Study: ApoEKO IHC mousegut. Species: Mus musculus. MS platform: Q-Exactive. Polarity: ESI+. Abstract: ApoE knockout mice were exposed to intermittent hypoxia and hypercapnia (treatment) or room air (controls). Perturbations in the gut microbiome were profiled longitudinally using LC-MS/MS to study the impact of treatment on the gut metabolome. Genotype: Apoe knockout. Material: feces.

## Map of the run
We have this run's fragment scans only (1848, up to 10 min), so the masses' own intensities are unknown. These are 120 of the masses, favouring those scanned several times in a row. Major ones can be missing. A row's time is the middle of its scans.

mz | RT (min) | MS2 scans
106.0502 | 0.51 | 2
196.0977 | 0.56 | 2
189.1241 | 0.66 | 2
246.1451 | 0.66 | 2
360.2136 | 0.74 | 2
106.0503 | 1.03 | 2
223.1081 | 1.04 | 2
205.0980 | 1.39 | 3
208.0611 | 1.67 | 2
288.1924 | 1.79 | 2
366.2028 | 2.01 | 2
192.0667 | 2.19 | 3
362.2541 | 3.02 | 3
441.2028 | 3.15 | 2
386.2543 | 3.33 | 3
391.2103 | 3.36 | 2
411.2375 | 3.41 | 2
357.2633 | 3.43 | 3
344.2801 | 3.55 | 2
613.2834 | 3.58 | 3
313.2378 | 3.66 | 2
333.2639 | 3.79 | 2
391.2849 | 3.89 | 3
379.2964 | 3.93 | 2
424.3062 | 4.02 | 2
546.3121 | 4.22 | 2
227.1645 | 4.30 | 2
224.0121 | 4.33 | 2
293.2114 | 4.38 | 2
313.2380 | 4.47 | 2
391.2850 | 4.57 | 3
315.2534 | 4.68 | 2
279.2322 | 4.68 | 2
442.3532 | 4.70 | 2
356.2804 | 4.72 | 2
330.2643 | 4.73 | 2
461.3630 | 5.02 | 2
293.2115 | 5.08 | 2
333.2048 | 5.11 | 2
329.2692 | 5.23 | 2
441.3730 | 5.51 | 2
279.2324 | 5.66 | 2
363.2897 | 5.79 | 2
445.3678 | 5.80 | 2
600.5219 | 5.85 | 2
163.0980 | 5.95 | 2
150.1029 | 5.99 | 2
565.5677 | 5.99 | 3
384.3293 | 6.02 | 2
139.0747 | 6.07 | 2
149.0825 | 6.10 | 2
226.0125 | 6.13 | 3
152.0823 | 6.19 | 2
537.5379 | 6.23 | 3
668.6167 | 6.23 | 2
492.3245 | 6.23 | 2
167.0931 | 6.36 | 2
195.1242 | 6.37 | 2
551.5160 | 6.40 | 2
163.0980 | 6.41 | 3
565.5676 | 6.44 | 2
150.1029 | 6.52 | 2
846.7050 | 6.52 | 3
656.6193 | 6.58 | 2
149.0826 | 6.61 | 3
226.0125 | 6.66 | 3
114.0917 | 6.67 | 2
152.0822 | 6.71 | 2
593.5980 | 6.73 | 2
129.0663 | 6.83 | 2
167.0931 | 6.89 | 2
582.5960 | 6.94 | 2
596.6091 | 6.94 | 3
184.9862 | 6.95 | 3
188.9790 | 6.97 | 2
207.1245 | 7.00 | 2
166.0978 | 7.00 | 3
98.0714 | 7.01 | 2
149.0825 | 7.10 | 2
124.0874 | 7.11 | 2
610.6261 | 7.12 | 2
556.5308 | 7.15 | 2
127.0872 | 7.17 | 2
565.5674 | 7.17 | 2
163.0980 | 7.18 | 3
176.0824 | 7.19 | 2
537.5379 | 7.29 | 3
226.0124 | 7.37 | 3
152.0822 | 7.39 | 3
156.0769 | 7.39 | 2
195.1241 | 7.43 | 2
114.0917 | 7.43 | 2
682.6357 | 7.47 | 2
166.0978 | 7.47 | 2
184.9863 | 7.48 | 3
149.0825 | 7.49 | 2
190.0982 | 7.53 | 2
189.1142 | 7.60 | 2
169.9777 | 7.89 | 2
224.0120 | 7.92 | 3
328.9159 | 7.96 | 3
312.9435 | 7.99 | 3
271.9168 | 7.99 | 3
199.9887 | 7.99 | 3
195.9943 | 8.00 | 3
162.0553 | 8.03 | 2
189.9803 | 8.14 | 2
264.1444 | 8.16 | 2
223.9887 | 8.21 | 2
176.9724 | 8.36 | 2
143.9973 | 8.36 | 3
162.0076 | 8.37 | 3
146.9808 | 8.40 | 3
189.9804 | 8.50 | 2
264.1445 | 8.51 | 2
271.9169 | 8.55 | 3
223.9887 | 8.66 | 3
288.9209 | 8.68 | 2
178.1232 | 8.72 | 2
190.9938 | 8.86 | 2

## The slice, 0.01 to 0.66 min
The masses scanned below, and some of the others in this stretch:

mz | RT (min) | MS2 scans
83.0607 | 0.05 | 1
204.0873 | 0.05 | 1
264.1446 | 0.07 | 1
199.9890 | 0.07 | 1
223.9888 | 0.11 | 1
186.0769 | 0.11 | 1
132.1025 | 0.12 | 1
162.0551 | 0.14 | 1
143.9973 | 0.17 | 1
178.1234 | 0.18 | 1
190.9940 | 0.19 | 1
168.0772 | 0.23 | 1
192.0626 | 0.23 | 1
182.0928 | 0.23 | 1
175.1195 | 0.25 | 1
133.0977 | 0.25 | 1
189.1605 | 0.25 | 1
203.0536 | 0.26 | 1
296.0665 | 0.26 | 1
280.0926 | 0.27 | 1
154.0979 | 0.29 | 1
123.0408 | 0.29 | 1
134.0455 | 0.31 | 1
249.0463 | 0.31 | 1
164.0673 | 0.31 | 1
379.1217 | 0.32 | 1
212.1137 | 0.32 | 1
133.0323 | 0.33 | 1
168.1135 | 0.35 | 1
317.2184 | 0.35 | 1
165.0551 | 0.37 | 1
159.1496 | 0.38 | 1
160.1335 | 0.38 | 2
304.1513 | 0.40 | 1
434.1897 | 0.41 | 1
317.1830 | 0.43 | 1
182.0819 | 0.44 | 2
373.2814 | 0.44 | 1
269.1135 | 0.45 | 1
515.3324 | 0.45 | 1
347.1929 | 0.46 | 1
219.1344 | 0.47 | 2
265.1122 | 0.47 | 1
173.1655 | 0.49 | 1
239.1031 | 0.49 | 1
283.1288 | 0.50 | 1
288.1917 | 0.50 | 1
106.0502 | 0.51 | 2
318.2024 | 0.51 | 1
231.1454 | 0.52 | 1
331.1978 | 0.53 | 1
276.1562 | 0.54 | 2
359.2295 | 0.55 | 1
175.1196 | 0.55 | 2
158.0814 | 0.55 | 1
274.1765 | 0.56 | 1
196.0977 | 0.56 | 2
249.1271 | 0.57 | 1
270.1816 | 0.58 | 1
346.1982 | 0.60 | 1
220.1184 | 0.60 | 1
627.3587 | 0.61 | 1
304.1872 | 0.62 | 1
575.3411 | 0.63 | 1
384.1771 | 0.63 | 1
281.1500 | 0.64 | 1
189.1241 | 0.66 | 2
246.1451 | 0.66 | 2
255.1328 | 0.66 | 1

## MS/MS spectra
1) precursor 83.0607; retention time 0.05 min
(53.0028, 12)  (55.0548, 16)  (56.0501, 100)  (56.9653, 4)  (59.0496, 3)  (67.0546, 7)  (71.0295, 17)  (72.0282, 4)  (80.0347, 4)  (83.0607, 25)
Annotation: Likely formula C4H6N2 ([M+H]+, ion C4H7N2+). Estimated probability 0.97.
Peak assignments:
  56.0501: C3H6N+ loss of HCN
  83.0607: C4H7N2+ precursor
Possible structures for C4H6N2 [M+H]+ (probability):
  Fomepizole, Cc1cn[nH]c1 32%
  4-methylimidazole, Cc1cnc[nH]1 6%
  none of these 62%

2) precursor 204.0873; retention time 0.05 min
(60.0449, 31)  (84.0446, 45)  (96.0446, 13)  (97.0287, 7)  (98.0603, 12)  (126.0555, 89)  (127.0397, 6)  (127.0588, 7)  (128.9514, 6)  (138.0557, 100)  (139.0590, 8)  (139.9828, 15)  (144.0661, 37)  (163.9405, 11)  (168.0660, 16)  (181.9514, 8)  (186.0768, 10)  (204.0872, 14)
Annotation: [M+H-H2O]+, C8H15NO6, CC(O)=NC1C(O)OC(CO)C(O)C1O, N-acetylglucosamine [level 2] The isomer N-Acetyl-D-Mannosamine (CC(=O)NC(C=O)C(O)C(O)C(O)CO) fits about as well.
Peak assignments:
  60.0449: C2H6NO+
  84.0446: C4H6NO+
  96.0446: C5H6NO+
  97.0287: C5H5O2+
  98.0603: C5H8NO+
  126.0555: C6H8NO2+ loss of C2H6O3
  127.0397: C6H7O3+ loss of C2H7NO2
  138.0557: C7H8NO2+
  144.0661: C6H10NO3+ loss of C2H4O2
  168.0660: C8H10NO3+ loss of 2 H2O
  186.0768: C8H12NO4+ loss of H2O
  204.0872: C8H14NO5+ precursor

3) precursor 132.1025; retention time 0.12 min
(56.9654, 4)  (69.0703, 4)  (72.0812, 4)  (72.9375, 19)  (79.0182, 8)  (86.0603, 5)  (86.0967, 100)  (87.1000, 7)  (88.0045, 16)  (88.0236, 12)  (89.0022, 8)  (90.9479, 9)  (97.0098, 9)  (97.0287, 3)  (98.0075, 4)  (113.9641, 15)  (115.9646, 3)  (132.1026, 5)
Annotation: Likely formula C6H13NO2 ([M+H]+, ion C6H14NO2+). Estimated probability 0.96.
Peak assignments:
  69.0703: C5H9+ loss of CH5NO2
  86.0603: C4H8NO+ loss of C2H6O
  86.0967: C5H12N+ loss of CH2O2
  132.1026: C6H14NO2+ precursor
Possible structures for C6H13NO2 [M+H]+ (probability):
  Leucine, CC(C)CC(N)C(=O)O 28%
  Isoleucine, CCC(C)C(N)C(=O)O 11%
  none of these 61%

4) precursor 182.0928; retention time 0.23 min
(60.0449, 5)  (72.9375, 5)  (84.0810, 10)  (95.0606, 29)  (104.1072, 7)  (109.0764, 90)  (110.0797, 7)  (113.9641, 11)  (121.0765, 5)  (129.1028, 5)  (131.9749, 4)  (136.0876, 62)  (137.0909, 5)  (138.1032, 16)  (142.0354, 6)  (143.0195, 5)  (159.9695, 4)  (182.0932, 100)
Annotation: Likely formula C8H11N3O2 ([M+H]+, ion C8H12N3O2+). Estimated probability 0.95.
Peak assignments:
  60.0449: C2H6NO+
  84.0810: C5H10N+ loss of C3H2N2O2
  95.0606: C5H7N2+ loss of C3H5NO2
  109.0764: C6H9N2+ loss of C2H3NO2
  121.0765: C7H9N2+ loss of CH3NO2
  136.0876: C7H10N3+ loss of CH2O2
  138.1032: C7H12N3+ loss of CO2
  182.0932: C8H12N3O2+ precursor
Possible structures for C8H11N3O2 [M+H]+ (probability):
  CC1NC(C(=O)O)Cc2[nH]cnc21 34%
  CC1(C(=O)O)Cc2nc[nH]c2CN1 5%
  none of these 61%

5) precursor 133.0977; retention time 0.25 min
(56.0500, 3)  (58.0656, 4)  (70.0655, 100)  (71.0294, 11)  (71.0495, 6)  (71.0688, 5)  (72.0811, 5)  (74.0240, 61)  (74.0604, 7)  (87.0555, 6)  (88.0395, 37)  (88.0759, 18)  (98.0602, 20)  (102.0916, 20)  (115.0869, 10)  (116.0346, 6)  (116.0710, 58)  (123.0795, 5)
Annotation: The ion is C5H13N2O2+. Estimated probability 1.00.
Peak assignments:
  70.0655: C4H8N+ loss of CH5NO2
  71.0495: C4H7O+ loss of CH6N2O
  72.0811: C4H10N+ loss of CH3NO2
  74.0240: C2H4NO2+ loss of C3H9N
  74.0604: C3H8NO+ loss of C2H5NO
  87.0555: C3H7N2O+ loss of C2H6O
  88.0395: C3H6NO2+ loss of C2H7N
  88.0759: C4H10NO+ loss of CH3NO
  98.0602: C5H8NO+ loss of H2O + NH3
  115.0869: C5H11N2O+ loss of H2O
  116.0710: C5H10NO2+ loss of NH3

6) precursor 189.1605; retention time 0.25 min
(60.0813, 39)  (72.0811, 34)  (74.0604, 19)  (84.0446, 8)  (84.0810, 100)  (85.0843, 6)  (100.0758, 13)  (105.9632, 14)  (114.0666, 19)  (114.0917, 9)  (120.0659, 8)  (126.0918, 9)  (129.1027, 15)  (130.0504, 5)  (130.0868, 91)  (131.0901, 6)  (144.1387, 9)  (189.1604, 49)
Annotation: The ion is C9H21N2O2+. Estimated probability 1.00.
Peak assignments:
  60.0813: C3H10N+
  72.0811: C4H10N+
  74.0604: C3H8NO+
  84.0446: C4H6NO+
  84.0810: C5H10N+
  100.0758: C5H10NO+ loss of C4H11NO
  114.0917: C6H12NO+ loss of C3H9NO
  126.0918: C7H12NO+
  129.1027: C6H13N2O+ loss of C3H8O
  130.0868: C6H12NO2+ loss of C3H9N
  144.1387: C8H18NO+ loss of CH3NO
  189.1604: C9H21N2O2+ precursor

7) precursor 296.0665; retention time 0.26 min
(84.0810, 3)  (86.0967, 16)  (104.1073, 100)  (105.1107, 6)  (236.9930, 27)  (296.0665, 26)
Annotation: Best structure, with high confidence: Glycero-3-phosphocholine, C[N+](C)(C)CCOP(=O)([O-])OCC(O)CO (C8H20NO6P, [M+K]+). Estimated probability 0.95.
Peak assignments:
  86.0967: C5H12N+
  104.1073: C5H14NO+ choline
  236.9930: C5H11KO6P+ loss of C3H9N
  296.0665: C8H20KNO6P+ precursor
Possible structures for C8H20NO6P [M+K]+ (probability):
  Glycero-3-phosphocholine, C[N+](C)(C)CCOP(=O)([O-])OCC(O)CO 95%
  none of these 5%

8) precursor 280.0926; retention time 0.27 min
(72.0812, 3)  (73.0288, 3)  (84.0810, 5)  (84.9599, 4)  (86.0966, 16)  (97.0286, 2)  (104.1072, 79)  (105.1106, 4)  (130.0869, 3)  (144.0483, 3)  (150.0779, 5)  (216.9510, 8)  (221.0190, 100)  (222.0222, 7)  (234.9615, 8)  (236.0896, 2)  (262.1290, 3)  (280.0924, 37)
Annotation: Appears at about the same time as scan 7, and the two masses fit one molecule, C8H20NO6P, as [M+K]+ there and [M+Na]+ here. Best structure, with high confidence: Glycero-3-phosphocholine, C[N+](C)(C)CCOP(=O)([O-])OCC(O)CO (C8H20NO6P, [M+Na]+). Estimated probability 0.95.
Peak assignments:
  84.0810: C5H10N+
  86.0966: C5H12N+
  104.1072: C5H14NO+ choline
  221.0190: C5H11NaO6P+ loss of C3H9N
  280.0924: C8H20NNaO6P+ precursor
Possible structures for C8H20NO6P [M+Na]+ (probability):
  Glycero-3-phosphocholine, C[N+](C)(C)CCOP(=O)([O-])OCC(O)CO 95%
  none of these 5%

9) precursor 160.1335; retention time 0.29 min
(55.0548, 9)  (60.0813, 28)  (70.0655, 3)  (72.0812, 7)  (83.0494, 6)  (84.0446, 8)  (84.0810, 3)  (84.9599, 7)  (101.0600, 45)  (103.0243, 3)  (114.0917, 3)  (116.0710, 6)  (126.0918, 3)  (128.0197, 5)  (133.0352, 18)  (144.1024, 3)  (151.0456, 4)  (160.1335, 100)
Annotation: The ion is C8H18NO2+. Estimated probability 1.00.
Peak assignments:
  55.0548: C4H7+
  60.0813: C3H10N+
  70.0655: C4H8N+ loss of C4H10O2
  72.0812: C4H10N+ loss of C4H8O2
  83.0494: C5H7O+
  84.0446: C4H6NO+
  84.0810: C5H10N+ loss of C3H8O2
  101.0600: C5H9O2+ loss of C3H9N
  114.0917: C6H12NO+ loss of C2H6O
  116.0710: C5H10NO2+ loss of C3H8
  126.0918: C7H12NO+
  144.1024: C7H14NO2+ loss of CH4
  160.1335: C8H18NO2+ precursor

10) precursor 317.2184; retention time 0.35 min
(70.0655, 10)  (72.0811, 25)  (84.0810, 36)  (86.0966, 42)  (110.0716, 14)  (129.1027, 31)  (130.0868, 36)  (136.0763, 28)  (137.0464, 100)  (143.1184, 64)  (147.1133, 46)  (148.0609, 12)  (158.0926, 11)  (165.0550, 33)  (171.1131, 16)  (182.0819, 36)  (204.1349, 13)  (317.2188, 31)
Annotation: Likely formula C14H28N4O4 ([M+H]+, ion C14H29N4O4+). Estimated probability 1.00.
Peak assignments:
  70.0655: C4H8N+
  72.0811: C4H10N+
  84.0810: C5H10N+
  86.0966: C5H12N+
  110.0716: C5H8N3+
  129.1027: C6H13N2O+
  130.0868: C6H12NO2+
  136.0763: C8H10NO+
  137.0464: C5H5N4O+
  143.1184: C7H15N2O+
  147.1133: C6H15N2O2+
  148.0609: C5H10NO4+
  158.0926: C6H12N3O2+
  165.0550: C9H9O3+
  171.1131: C8H15N2O2+
  204.1349: C8H18N3O3+
  317.2188: C14H29N4O4+ precursor
Possible structures for C14H28N4O4 [M+H]+ (probability):
  glycylisoleucyllysine, CCC(C)C(NC(=O)CN)C(=O)NC(CCCCN)C(=O)O 6%
  leucylglycyllysine, CC(C)CC(N)C(=O)NCC(=O)NC(CCCCN)C(=O)O 3%
  isoleucylglycyllysine, CCC(C)C(N)C(=O)NCC(=O)NC(CCCCN)C(=O)O 3%
  none of these 88%

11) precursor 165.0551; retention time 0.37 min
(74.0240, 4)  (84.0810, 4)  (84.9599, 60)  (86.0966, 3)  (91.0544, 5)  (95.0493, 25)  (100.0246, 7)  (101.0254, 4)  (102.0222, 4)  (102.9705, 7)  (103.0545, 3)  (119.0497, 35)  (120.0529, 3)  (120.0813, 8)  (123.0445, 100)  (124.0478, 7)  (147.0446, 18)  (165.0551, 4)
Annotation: The ion is C9H9O3+. Estimated probability 1.00.
Peak assignments:
  91.0544: C7H7+ loss of C2H2O3
  95.0493: C6H7O+ loss of C3H2O2
  119.0497: C8H7O+ loss of CH2O2
  123.0445: C7H7O2+ loss of C2H2O
  147.0446: C9H7O2+ loss of H2O
  165.0551: C9H9O3+ precursor

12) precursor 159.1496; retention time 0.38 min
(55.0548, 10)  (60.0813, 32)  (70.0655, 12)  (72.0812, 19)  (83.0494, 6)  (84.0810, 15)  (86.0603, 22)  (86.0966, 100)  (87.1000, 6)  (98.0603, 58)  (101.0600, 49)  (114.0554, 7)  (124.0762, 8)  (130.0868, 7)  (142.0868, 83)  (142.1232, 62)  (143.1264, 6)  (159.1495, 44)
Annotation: Likely formula C8H18N2O ([M+H]+, ion C8H19N2O+). Estimated probability 0.81.
Peak assignments:
  55.0548: C4H7+
  60.0813: C3H10N+ loss of C5H9NO
  70.0655: C4H8N+ loss of C4H11NO
  72.0812: C4H10N+ loss of C4H9NO
  83.0494: C5H7O+
  84.0810: C5H10N+ loss of C3H9NO
  86.0603: C4H8NO+ loss of C4H11N
  86.0966: C5H12N+ loss of C3H7NO
  142.1232: C8H16NO+ loss of NH3
  159.1495: C8H19N2O+ precursor
Possible structures for C8H18N2O [M+H]+ (probability):
  C3:0 Cadaverine, CCC(=O)NCCCCCN 22%
  none of these 78%

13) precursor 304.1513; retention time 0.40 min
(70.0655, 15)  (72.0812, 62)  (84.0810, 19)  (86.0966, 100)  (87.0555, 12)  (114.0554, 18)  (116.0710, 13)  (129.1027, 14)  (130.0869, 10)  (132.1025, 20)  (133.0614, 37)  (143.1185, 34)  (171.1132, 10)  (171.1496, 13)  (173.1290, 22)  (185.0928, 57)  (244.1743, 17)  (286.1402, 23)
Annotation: Likely formula C12H21N3O6 ([M+H]+, ion C12H22N3O6+). Estimated probability 0.92.
Peak assignments:
  70.0655: C4H8N+
  72.0812: C4H10N+
  84.0810: C5H10N+
  86.0966: C5H12N+
  87.0555: C3H7N2O+
  114.0554: C5H8NO2+
  116.0710: C5H10NO2+
  129.1027: C6H13N2O+
  130.0869: C6H12NO2+
  132.1025: C6H14NO2+
  133.0614: C4H9N2O3+
  143.1185: C7H15N2O+
  171.1132: C8H15N2O2+
  171.1496: C9H19N2O+
  173.1290: C8H17N2O2+
  185.0928: C8H13N2O3+
  286.1402: C12H20N3O5+ loss of H2O
Possible structures for C12H21N3O6 [M+H]+ (probability):
  Nicotianamine, NC(CCNC(CCN1CCC1C(=O)O)C(=O)O)C(=O)O 48%
  none of these 52%

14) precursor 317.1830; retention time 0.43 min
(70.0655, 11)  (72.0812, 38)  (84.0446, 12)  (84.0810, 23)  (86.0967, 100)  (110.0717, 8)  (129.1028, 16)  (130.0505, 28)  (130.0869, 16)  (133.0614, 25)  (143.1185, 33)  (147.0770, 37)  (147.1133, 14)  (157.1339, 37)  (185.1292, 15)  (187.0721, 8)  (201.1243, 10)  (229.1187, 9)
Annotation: Likely formula C13H24N4O5 ([M+H]+, ion C13H25N4O5+). Estimated probability 0.98.
Peak assignments:
  70.0655: C4H8N+
  72.0812: C4H10N+
  84.0446: C4H6NO+
  84.0810: C5H10N+
  86.0967: C5H12N+
  110.0717: C5H8N3+
  129.1028: C6H13N2O+
  130.0505: C5H8NO3+
  130.0869: C6H12NO2+
  133.0614: C4H9N2O3+
  143.1185: C7H15N2O+
  147.0770: C5H11N2O3+
  147.1133: C6H15N2O2+
  157.1339: C8H17N2O+
  185.1292: C9H17N2O2+
  187.0721: C7H11N2O4+
  201.1243: C9H17N2O3+
  229.1187: C10H17N2O4+ loss of C3H8N2O

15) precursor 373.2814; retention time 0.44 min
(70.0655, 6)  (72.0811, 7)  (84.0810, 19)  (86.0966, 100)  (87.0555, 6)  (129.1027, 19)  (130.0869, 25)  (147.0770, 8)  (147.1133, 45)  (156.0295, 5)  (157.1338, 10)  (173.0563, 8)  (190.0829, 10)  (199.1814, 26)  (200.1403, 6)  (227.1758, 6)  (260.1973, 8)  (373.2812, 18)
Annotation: Level 3: C18H36N4O4 | [M+H]+ | isoleucylisoleucyllysine or isomer | CCC(C)C(N)C(=O)NC(C(=O)NC(CCCCN)C(=O)O)C(C)CC.
Peak assignments:
  70.0655: C4H8N+
  72.0811: C4H10N+
  84.0810: C5H10N+
  86.0966: C5H12N+
  129.1027: C6H13N2O+
  130.0869: C6H12NO2+
  147.1133: C6H15N2O2+
  199.1814: C11H23N2O+
  227.1758: C12H23N2O2+
  260.1973: C12H26N3O3+
  373.2812: C18H37N4O4+ precursor

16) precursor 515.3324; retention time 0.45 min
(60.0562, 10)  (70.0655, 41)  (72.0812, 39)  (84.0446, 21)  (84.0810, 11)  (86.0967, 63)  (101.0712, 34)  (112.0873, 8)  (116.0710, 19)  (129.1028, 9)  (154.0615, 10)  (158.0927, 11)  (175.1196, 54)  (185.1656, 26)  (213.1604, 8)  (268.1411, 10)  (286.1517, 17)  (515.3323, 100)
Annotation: Likely formula C22H42N8O6 ([M+H]+, ion C22H43N8O6+). Estimated probability 0.96.
Peak assignments:
  70.0655: C4H8N+
  72.0812: C4H10N+
  84.0446: C4H6NO+
  84.0810: C5H10N+
  86.0967: C5H12N+
  101.0712: C4H9N2O+
  112.0873: C5H10N3+
  116.0710: C5H10NO2+
  129.1028: C6H13N2O+
  154.0615: C6H8N3O2+
  158.0927: C6H12N3O2+
  175.1196: C6H15N4O2+
  185.1656: C10H21N2O+
  213.1604: C11H21N2O2+
  268.1411: C11H18N5O3+
  286.1517: C11H20N5O4+
  515.3323: C22H43N8O6+ precursor

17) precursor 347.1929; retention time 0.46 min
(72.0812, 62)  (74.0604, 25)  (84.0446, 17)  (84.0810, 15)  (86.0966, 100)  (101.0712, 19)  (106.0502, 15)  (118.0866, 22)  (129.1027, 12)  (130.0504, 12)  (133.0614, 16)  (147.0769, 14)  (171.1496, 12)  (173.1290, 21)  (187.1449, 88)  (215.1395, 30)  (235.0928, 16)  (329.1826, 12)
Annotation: Likely formula C14H26N4O6 ([M+H]+, ion C14H27N4O6+). Estimated probability 0.99.
Peak assignments:
  72.0812: C4H10N+
  74.0604: C3H8NO+
  84.0446: C4H6NO+
  84.0810: C5H10N+
  86.0966: C5H12N+
  101.0712: C4H9N2O+
  106.0502: C3H8NO3+
  118.0866: C5H12NO2+
  129.1027: C6H13N2O+
  130.0504: C5H8NO3+
  133.0614: C4H9N2O3+
  147.0769: C5H11N2O3+
  171.1496: C9H19N2O+
  173.1290: C8H17N2O2+
  187.1449: C9H19N2O2+
  215.1395: C10H19N2O3+
  235.0928: C8H15N2O6+
  329.1826: C14H25N4O5+ loss of H2O

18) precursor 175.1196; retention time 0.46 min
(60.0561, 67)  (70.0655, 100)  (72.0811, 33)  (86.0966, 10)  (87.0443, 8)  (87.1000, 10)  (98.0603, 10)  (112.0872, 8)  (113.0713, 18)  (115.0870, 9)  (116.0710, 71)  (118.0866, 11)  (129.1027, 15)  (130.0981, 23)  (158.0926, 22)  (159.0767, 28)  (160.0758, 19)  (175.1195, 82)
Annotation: [M+H]+ of C6H14N4O2. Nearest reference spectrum Arginine, N=C(N)NCCCC(N)C(=O)O; the fit is partial, so an isomer is as likely.
Peak assignments:
  70.0655: C4H8N+
  72.0811: C4H10N+
  98.0603: C5H8NO+ loss of CH7N3O
  112.0872: C5H10N3+ loss of CH5NO2
  113.0713: C5H9N2O+ loss of CH6N2O
  115.0870: C5H11N2O+ loss of CH4N2O
  116.0710: C5H10NO2+ loss of CH5N3
  130.0981: C5H12N3O+ loss of CH3NO
  158.0926: C6H12N3O2+ loss of NH3
  175.1195: C6H15N4O2+ precursor

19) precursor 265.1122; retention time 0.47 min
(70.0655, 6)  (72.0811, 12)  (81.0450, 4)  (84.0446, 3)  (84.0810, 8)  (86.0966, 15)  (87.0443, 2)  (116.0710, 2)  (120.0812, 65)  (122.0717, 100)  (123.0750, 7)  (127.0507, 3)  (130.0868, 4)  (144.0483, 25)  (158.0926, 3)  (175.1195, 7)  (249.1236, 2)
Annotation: The ion is C12H17N4OS+. Estimated probability 1.00.
Peak assignments:
  70.0655: C4H8N+
  72.0811: C4H10N+
  84.0810: C5H10N+
  86.0966: C5H12N+
  120.0812: C8H10N+
  122.0717: C6H8N3+
  144.0483: C6H10NOS+

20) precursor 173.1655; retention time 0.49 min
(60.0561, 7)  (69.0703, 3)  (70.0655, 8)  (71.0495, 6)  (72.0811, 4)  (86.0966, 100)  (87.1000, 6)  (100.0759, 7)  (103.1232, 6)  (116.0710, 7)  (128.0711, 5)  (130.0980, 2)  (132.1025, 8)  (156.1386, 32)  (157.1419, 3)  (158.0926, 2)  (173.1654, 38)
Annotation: Likely formula C9H20N2O ([M+H]+, ion C9H21N2O+). Estimated probability 0.98.
Peak assignments:
  70.0655: C4H8N+
  71.0495: C4H7O+
  86.0966: C5H12N+ loss of C4H9NO
  100.0759: C5H10NO+ loss of C4H11N
  103.1232: C5H15N2+ loss of C4H6O
  156.1386: C9H18NO+ loss of NH3
  173.1654: C9H21N2O+ precursor

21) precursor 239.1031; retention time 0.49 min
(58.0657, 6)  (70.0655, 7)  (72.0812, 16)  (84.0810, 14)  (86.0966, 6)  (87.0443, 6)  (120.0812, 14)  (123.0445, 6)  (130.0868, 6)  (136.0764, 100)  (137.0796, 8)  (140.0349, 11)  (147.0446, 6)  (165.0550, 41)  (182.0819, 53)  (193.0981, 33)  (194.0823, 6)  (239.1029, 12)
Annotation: Level 3: C11H14N2O4 | [M+H]+ | Gly-Tyr or isomer | NCC(=O)NC(Cc1ccc(O)cc1)C(=O)O.
Peak assignments:
  70.0655: C4H8N+
  72.0812: C4H10N+
  84.0810: C5H10N+
  86.0966: C5H12N+
  120.0812: C8H10N+
  123.0445: C7H7O2+
  130.0868: C6H12NO2+
  136.0764: C8H10NO+
  140.0349: C6H6NO3+ loss of C5H9NO
  147.0446: C9H7O2+ loss of C2H8N2O2
  165.0550: C9H9O3+ loss of C2H6N2O
  182.0819: C9H12NO3+ loss of C2H3NO
  193.0981: C10H13N2O2+ loss of CH2O2
  194.0823: C10H12NO3+ loss of CH3NO
  239.1029: C11H15N2O4+ precursor

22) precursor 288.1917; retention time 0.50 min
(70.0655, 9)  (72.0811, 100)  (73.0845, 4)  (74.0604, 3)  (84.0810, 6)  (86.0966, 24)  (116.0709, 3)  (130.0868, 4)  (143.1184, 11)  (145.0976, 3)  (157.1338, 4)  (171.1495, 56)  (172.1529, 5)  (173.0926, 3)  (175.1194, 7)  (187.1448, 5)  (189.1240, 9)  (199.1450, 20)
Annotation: Likely formula C13H25N3O4 ([M+H]+, ion C13H26N3O4+). Estimated probability 0.96.
Peak assignments:
  70.0655: C4H8N+
  72.0811: C4H10N+
  84.0810: C5H10N+
  86.0966: C5H12N+
  143.1184: C7H15N2O+
  171.1495: C9H19N2O+
  187.1448: C9H19N2O2+
  189.1240: C8H17N2O3+ loss of C5H9NO
  199.1450: C10H19N2O2+ loss of C3H7NO2
Possible structures for C13H25N3O4 [M+H]+ (probability):
  Val-Val-Ala, CC(NC(=O)C(NC(=O)C(N)C(C)C)C(C)C)C(=O)O 27%
  Val-Ala-Val, CC(NC(=O)C(N)C(C)C)C(=O)NC(C(=O)O)C(C)C 7%
  none of these 66%

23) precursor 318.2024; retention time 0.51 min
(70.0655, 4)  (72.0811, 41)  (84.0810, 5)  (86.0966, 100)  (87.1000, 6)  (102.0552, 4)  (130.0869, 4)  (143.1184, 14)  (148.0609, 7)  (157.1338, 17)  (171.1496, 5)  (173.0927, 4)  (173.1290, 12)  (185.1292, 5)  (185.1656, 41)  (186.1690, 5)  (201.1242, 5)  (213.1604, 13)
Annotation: Likely formula C14H27N3O5 ([M+H]+, ion C14H28N3O5+). Estimated probability 0.99.
Peak assignments:
  70.0655: C4H8N+
  72.0811: C4H10N+
  84.0810: C5H10N+
  86.0966: C5H12N+
  102.0552: C4H8NO2+
  130.0869: C6H12NO2+
  143.1184: C7H15N2O+
  148.0609: C5H10NO4+
  157.1338: C8H17N2O+
  171.1496: C9H19N2O+
  173.0927: C7H13N2O3+
  173.1290: C8H17N2O2+
  185.1292: C9H17N2O2+
  185.1656: C10H21N2O+
  201.1242: C9H17N2O3+
  213.1604: C11H21N2O2+

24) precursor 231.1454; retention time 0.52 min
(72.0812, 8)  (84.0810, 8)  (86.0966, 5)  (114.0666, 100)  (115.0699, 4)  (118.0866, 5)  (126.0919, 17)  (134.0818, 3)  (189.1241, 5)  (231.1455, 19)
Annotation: Likely formula C9H18N4O3 ([M+H]+, ion C9H19N4O3+). Estimated probability 0.97.
Peak assignments:
  72.0812: C4H10N+
  84.0810: C5H10N+
  86.0966: C5H12N+
  114.0666: C4H8N3O+
  118.0866: C5H12NO2+
  126.0919: C7H12NO+
  189.1241: C8H17N2O3+ loss of CH2N2
  231.1455: C9H19N4O3+ precursor

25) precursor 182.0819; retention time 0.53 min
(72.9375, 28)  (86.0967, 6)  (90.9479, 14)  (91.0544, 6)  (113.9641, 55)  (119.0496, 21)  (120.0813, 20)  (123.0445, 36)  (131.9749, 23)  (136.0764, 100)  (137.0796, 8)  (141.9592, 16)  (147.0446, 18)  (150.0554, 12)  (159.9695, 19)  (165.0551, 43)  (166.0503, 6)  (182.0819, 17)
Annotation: The ion is C9H12NO3+. Estimated probability 1.00. Likely class: Carboxylic acids and derivatives. Possibly formed in the source.
Peak assignments:
  91.0544: C7H7+ loss of C2H5NO3
  119.0496: C8H7O+ loss of CH5NO2
  120.0813: C8H10N+ loss of CH2O3
  123.0445: C7H7O2+ loss of C2H5NO
  136.0764: C8H10NO+ loss of CH2O2
  147.0446: C9H7O2+ loss of H2O + NH3
  150.0554: C8H8NO2+ loss of CH4O
  165.0551: C9H9O3+ loss of NH3
  166.0503: C8H8NO3+ loss of CH4
  182.0819: C9H12NO3+ precursor

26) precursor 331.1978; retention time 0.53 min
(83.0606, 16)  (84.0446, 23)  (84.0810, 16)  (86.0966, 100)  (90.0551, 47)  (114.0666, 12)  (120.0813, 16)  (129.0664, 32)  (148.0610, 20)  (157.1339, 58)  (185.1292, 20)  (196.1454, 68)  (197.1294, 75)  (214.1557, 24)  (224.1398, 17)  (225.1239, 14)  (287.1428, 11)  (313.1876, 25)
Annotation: Likely formula C14H26N4O5 ([M+H]+, ion C14H27N4O5+). Estimated probability 0.99.
Peak assignments:
  83.0606: C4H7N2+
  84.0446: C4H6NO+
  84.0810: C5H10N+
  86.0966: C5H12N+
  90.0551: C3H8NO2+
  114.0666: C4H8N3O+
  120.0813: C8H10N+
  129.0664: C5H9N2O2+
  148.0610: C5H10NO4+
  157.1339: C8H17N2O+
  185.1292: C9H17N2O2+
  196.1454: C10H18N3O+
  197.1294: C10H17N2O2+
  214.1557: C10H20N3O2+
  224.1398: C11H18N3O2+
  225.1239: C11H17N2O3+
  313.1876: C14H25N4O4+ loss of H2O
Possible structures for C14H26N4O5 [M+H]+ (probability):
  Gln-Leu-Ala, CC(C)CC(NC(=O)C(N)CCC(N)=O)C(=O)NC(C)C(=O)O 12%
  Gln-Ile-Ala, CCC(C)C(NC(=O)C(N)CCC(N)=O)C(=O)NC(C)C(=O)O 5%
  none of these 83%

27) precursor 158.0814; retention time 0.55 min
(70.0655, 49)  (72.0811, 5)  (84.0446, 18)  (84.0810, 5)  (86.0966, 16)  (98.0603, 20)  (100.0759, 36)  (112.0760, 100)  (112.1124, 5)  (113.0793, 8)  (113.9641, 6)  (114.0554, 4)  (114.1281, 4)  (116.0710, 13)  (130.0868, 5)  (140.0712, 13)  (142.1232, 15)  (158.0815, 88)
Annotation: Likely formula C7H11NO3 ([M+H]+, ion C7H12NO3+). Estimated probability 0.88.
Peak assignments:
  70.0655: C4H8N+ loss of C3H4O3
  72.0811: C4H10N+ loss of C3H2O3
  84.0446: C4H6NO+ loss of C3H6O2
  84.0810: C5H10N+ loss of C2H2O3
  86.0966: C5H12N+ loss of C2O3
  98.0603: C5H8NO+ loss of C2H4O2
  100.0759: C5H10NO+ loss of C2H2O2
  112.0760: C6H10NO+ loss of CH2O2
  116.0710: C5H10NO2+ loss of C2H2O
  130.0868: C6H12NO2+ loss of CO
  140.0712: C7H10NO2+ loss of H2O
  158.0815: C7H12NO3+ precursor
Possible structures for C7H11NO3 [M+H]+ (probability):
  N-acetylproline, CC(=O)N1CCCC1C(=O)O 19%
  none of these 81%

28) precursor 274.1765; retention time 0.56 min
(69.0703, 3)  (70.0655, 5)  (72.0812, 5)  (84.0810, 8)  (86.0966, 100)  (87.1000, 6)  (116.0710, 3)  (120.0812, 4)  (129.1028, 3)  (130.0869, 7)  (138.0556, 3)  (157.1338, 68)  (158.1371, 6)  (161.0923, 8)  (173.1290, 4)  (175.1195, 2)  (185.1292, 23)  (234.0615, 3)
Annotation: Likely formula C12H23N3O4 ([M+H]+, ion C12H24N3O4+). Estimated probability 0.99.
Peak assignments:
  70.0655: C4H8N+
  72.0812: C4H10N+
  84.0810: C5H10N+
  86.0966: C5H12N+
  120.0812: C8H10N+
  130.0869: C6H12NO2+
  157.1338: C8H17N2O+
  161.0923: C6H13N2O3+
  185.1292: C9H17N2O2+ loss of C3H7NO2
Possible structures for C12H23N3O4 [M+H]+ (probability):
  Ile-Ala-Ala, CCC(C)C(N)C(=O)NC(C)C(=O)NC(C)C(=O)O 15%
  Leu-Ala-Ala, CC(C)CC(N)C(=O)NC(C)C(=O)NC(C)C(=O)O 11%
  none of these 74%

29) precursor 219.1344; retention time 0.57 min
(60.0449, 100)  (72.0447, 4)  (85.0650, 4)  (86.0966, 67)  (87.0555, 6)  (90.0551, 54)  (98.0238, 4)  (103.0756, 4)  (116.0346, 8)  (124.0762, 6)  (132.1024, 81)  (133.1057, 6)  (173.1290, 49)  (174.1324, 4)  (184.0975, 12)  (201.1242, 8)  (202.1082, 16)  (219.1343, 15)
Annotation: [M+H]+ of Serylleucine (C9H18N2O4); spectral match. CC(C)CC(NC(=O)C(N)CO)C(=O)O A positional isomer or stereoisomer could give the same spectrum.
Peak assignments:
  60.0449: C2H6NO+
  86.0966: C5H12N+
  87.0555: C3H7N2O+
  90.0551: C3H8NO2+
  132.1024: C6H14NO2+ loss of C3H5NO2
  173.1290: C8H17N2O2+ loss of CH2O2
  184.0975: C9H14NO3+ loss of H2O + NH3
  201.1242: C9H17N2O3+ loss of H2O
  202.1082: C9H16NO4+ loss of NH3
  219.1343: C9H19N2O4+ precursor

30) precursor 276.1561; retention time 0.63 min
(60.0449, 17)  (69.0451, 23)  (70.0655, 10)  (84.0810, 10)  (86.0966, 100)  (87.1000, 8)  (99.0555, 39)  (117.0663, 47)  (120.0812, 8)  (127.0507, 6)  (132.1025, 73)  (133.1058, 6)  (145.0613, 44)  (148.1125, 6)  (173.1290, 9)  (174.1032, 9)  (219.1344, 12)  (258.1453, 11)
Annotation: Likely formula C11H21N3O5 ([M+H]+, ion C11H22N3O5+). Estimated probability 0.99. Likely class: Carboxylic acids and derivatives.
Peak assignments:
  60.0449: C2H6NO+
  69.0451: C3H5N2+
  70.0655: C4H8N+
  84.0810: C5H10N+
  86.0966: C5H12N+
  99.0555: C4H7N2O+
  117.0663: C4H9N2O2+
  120.0812: C8H10N+
  127.0507: C5H7N2O2+
  132.1025: C6H14NO2+
  145.0613: C5H9N2O3+
  148.1125: C10H14N+
  173.1290: C8H17N2O2+
  174.1032: C10H12N3+
  219.1344: C9H19N2O4+ loss of C2H3NO
  258.1453: C11H20N3O4+ loss of H2O
Possible structures for C11H21N3O5 [M+H]+ (probability):
  Gly-Ser-Leu, CC(C)CC(NC(=O)C(CO)NC(=O)CN)C(=O)O 41%
  Gly-Ser-Ile, CCC(C)C(NC(=O)C(CO)NC(=O)CN)C(=O)O 6%
  none of these 53%

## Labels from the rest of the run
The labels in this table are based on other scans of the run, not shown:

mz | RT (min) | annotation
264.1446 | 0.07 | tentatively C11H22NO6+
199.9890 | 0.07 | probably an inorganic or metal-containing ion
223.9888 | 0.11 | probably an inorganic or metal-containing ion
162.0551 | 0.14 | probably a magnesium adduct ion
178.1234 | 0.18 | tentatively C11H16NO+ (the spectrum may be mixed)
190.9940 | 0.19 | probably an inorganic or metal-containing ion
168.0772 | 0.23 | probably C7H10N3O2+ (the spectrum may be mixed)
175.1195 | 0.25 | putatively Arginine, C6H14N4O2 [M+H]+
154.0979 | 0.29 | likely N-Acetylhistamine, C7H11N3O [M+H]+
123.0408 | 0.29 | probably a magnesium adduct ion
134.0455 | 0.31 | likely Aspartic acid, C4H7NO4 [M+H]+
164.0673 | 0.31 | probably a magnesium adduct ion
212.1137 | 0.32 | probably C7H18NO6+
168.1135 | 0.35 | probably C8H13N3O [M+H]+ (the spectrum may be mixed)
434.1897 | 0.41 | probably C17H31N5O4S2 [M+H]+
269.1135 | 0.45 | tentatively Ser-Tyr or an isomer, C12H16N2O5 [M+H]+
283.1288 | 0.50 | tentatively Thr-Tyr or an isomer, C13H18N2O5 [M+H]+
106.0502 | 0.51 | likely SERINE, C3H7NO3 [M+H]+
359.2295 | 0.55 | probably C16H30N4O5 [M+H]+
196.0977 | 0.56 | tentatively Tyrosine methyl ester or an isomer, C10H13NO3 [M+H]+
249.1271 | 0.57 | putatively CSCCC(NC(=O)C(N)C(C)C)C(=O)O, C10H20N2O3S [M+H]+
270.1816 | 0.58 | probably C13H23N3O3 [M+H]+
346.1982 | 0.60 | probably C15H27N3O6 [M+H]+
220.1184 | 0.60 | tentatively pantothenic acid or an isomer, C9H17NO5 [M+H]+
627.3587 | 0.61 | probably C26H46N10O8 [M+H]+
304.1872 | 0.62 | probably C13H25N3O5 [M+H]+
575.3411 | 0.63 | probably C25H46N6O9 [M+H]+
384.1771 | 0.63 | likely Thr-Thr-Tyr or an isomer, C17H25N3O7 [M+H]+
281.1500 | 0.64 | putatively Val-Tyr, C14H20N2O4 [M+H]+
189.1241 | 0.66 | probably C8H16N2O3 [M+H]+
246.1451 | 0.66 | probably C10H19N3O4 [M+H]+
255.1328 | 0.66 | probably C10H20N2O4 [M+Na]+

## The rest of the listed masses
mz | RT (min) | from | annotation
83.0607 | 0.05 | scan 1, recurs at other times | probably C4H6N2 [M+H]+ (perhaps background, or a peak's tail)
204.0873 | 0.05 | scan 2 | putatively N-acetylglucosamine or an isomer, C8H15NO6 [M+H-H2O]+
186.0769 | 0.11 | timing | probably [M+H-2H2O]+ of the molecule that gives 204.0873 (putatively N-acetylglucosamine or an isomer)
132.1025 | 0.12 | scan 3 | probably C6H13NO2 [M+H]+
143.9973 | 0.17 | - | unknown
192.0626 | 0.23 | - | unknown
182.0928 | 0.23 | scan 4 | probably C8H11N3O2 [M+H]+
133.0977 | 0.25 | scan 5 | C5H13N2O2+
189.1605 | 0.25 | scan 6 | C9H21N2O2+
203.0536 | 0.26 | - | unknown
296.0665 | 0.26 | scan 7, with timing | probably [M+K]+ of the molecule that gives 280.0926 (Glycero-3-phosphocholine)
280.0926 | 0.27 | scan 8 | Glycero-3-phosphocholine, C8H20NO6P [M+Na]+
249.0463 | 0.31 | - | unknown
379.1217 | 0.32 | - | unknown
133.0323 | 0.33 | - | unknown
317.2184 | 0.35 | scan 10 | probably C14H28N4O4 [M+H]+
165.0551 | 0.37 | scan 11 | C9H9O3+
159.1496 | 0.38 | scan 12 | probably C8H18N2O [M+H]+
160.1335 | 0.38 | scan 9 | C8H18NO2+
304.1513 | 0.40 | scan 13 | probably C12H21N3O6 [M+H]+
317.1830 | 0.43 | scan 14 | probably C13H24N4O5 [M+H]+
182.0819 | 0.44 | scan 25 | C9H12NO3+
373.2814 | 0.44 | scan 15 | tentatively isoleucylisoleucyllysine or an isomer, C18H36N4O4 [M+H]+
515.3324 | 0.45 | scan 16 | probably C22H42N8O6 [M+H]+
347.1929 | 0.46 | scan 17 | probably C14H26N4O6 [M+H]+
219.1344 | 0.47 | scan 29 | putatively Serylleucine or an isomer, C9H18N2O4 [M+H]+
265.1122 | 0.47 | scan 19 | C12H17N4OS+
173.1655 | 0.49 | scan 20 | probably C9H20N2O [M+H]+
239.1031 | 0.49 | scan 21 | tentatively Gly-Tyr or an isomer, C11H14N2O4 [M+H]+
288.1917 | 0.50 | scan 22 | probably C13H25N3O4 [M+H]+
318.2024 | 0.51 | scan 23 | probably C14H27N3O5 [M+H]+
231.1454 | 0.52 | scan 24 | probably C9H18N4O3 [M+H]+
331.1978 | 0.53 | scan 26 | probably C14H26N4O5 [M+H]+
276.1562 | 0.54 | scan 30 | probably C11H21N3O5 [M+H]+
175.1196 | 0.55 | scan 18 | tentatively Arginine or an isomer, C6H14N4O2 [M+H]+
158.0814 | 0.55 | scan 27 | probably C7H11NO3 [M+H]+
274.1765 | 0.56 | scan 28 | probably C12H23N3O4 [M+H]+

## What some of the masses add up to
- At 0.05 min, 2 masses probably come from one molecule, putatively N-acetylglucosamine or an isomer (C8H15NO6): 204.0873 [M+H-H2O]+ and 186.0769 [M+H-2H2O]+.
- At 0.27 min, 2 masses probably come from one molecule, Glycero-3-phosphocholine (C8H20NO6P): 280.0926 [M+Na]+ and 296.0665 [M+K]+.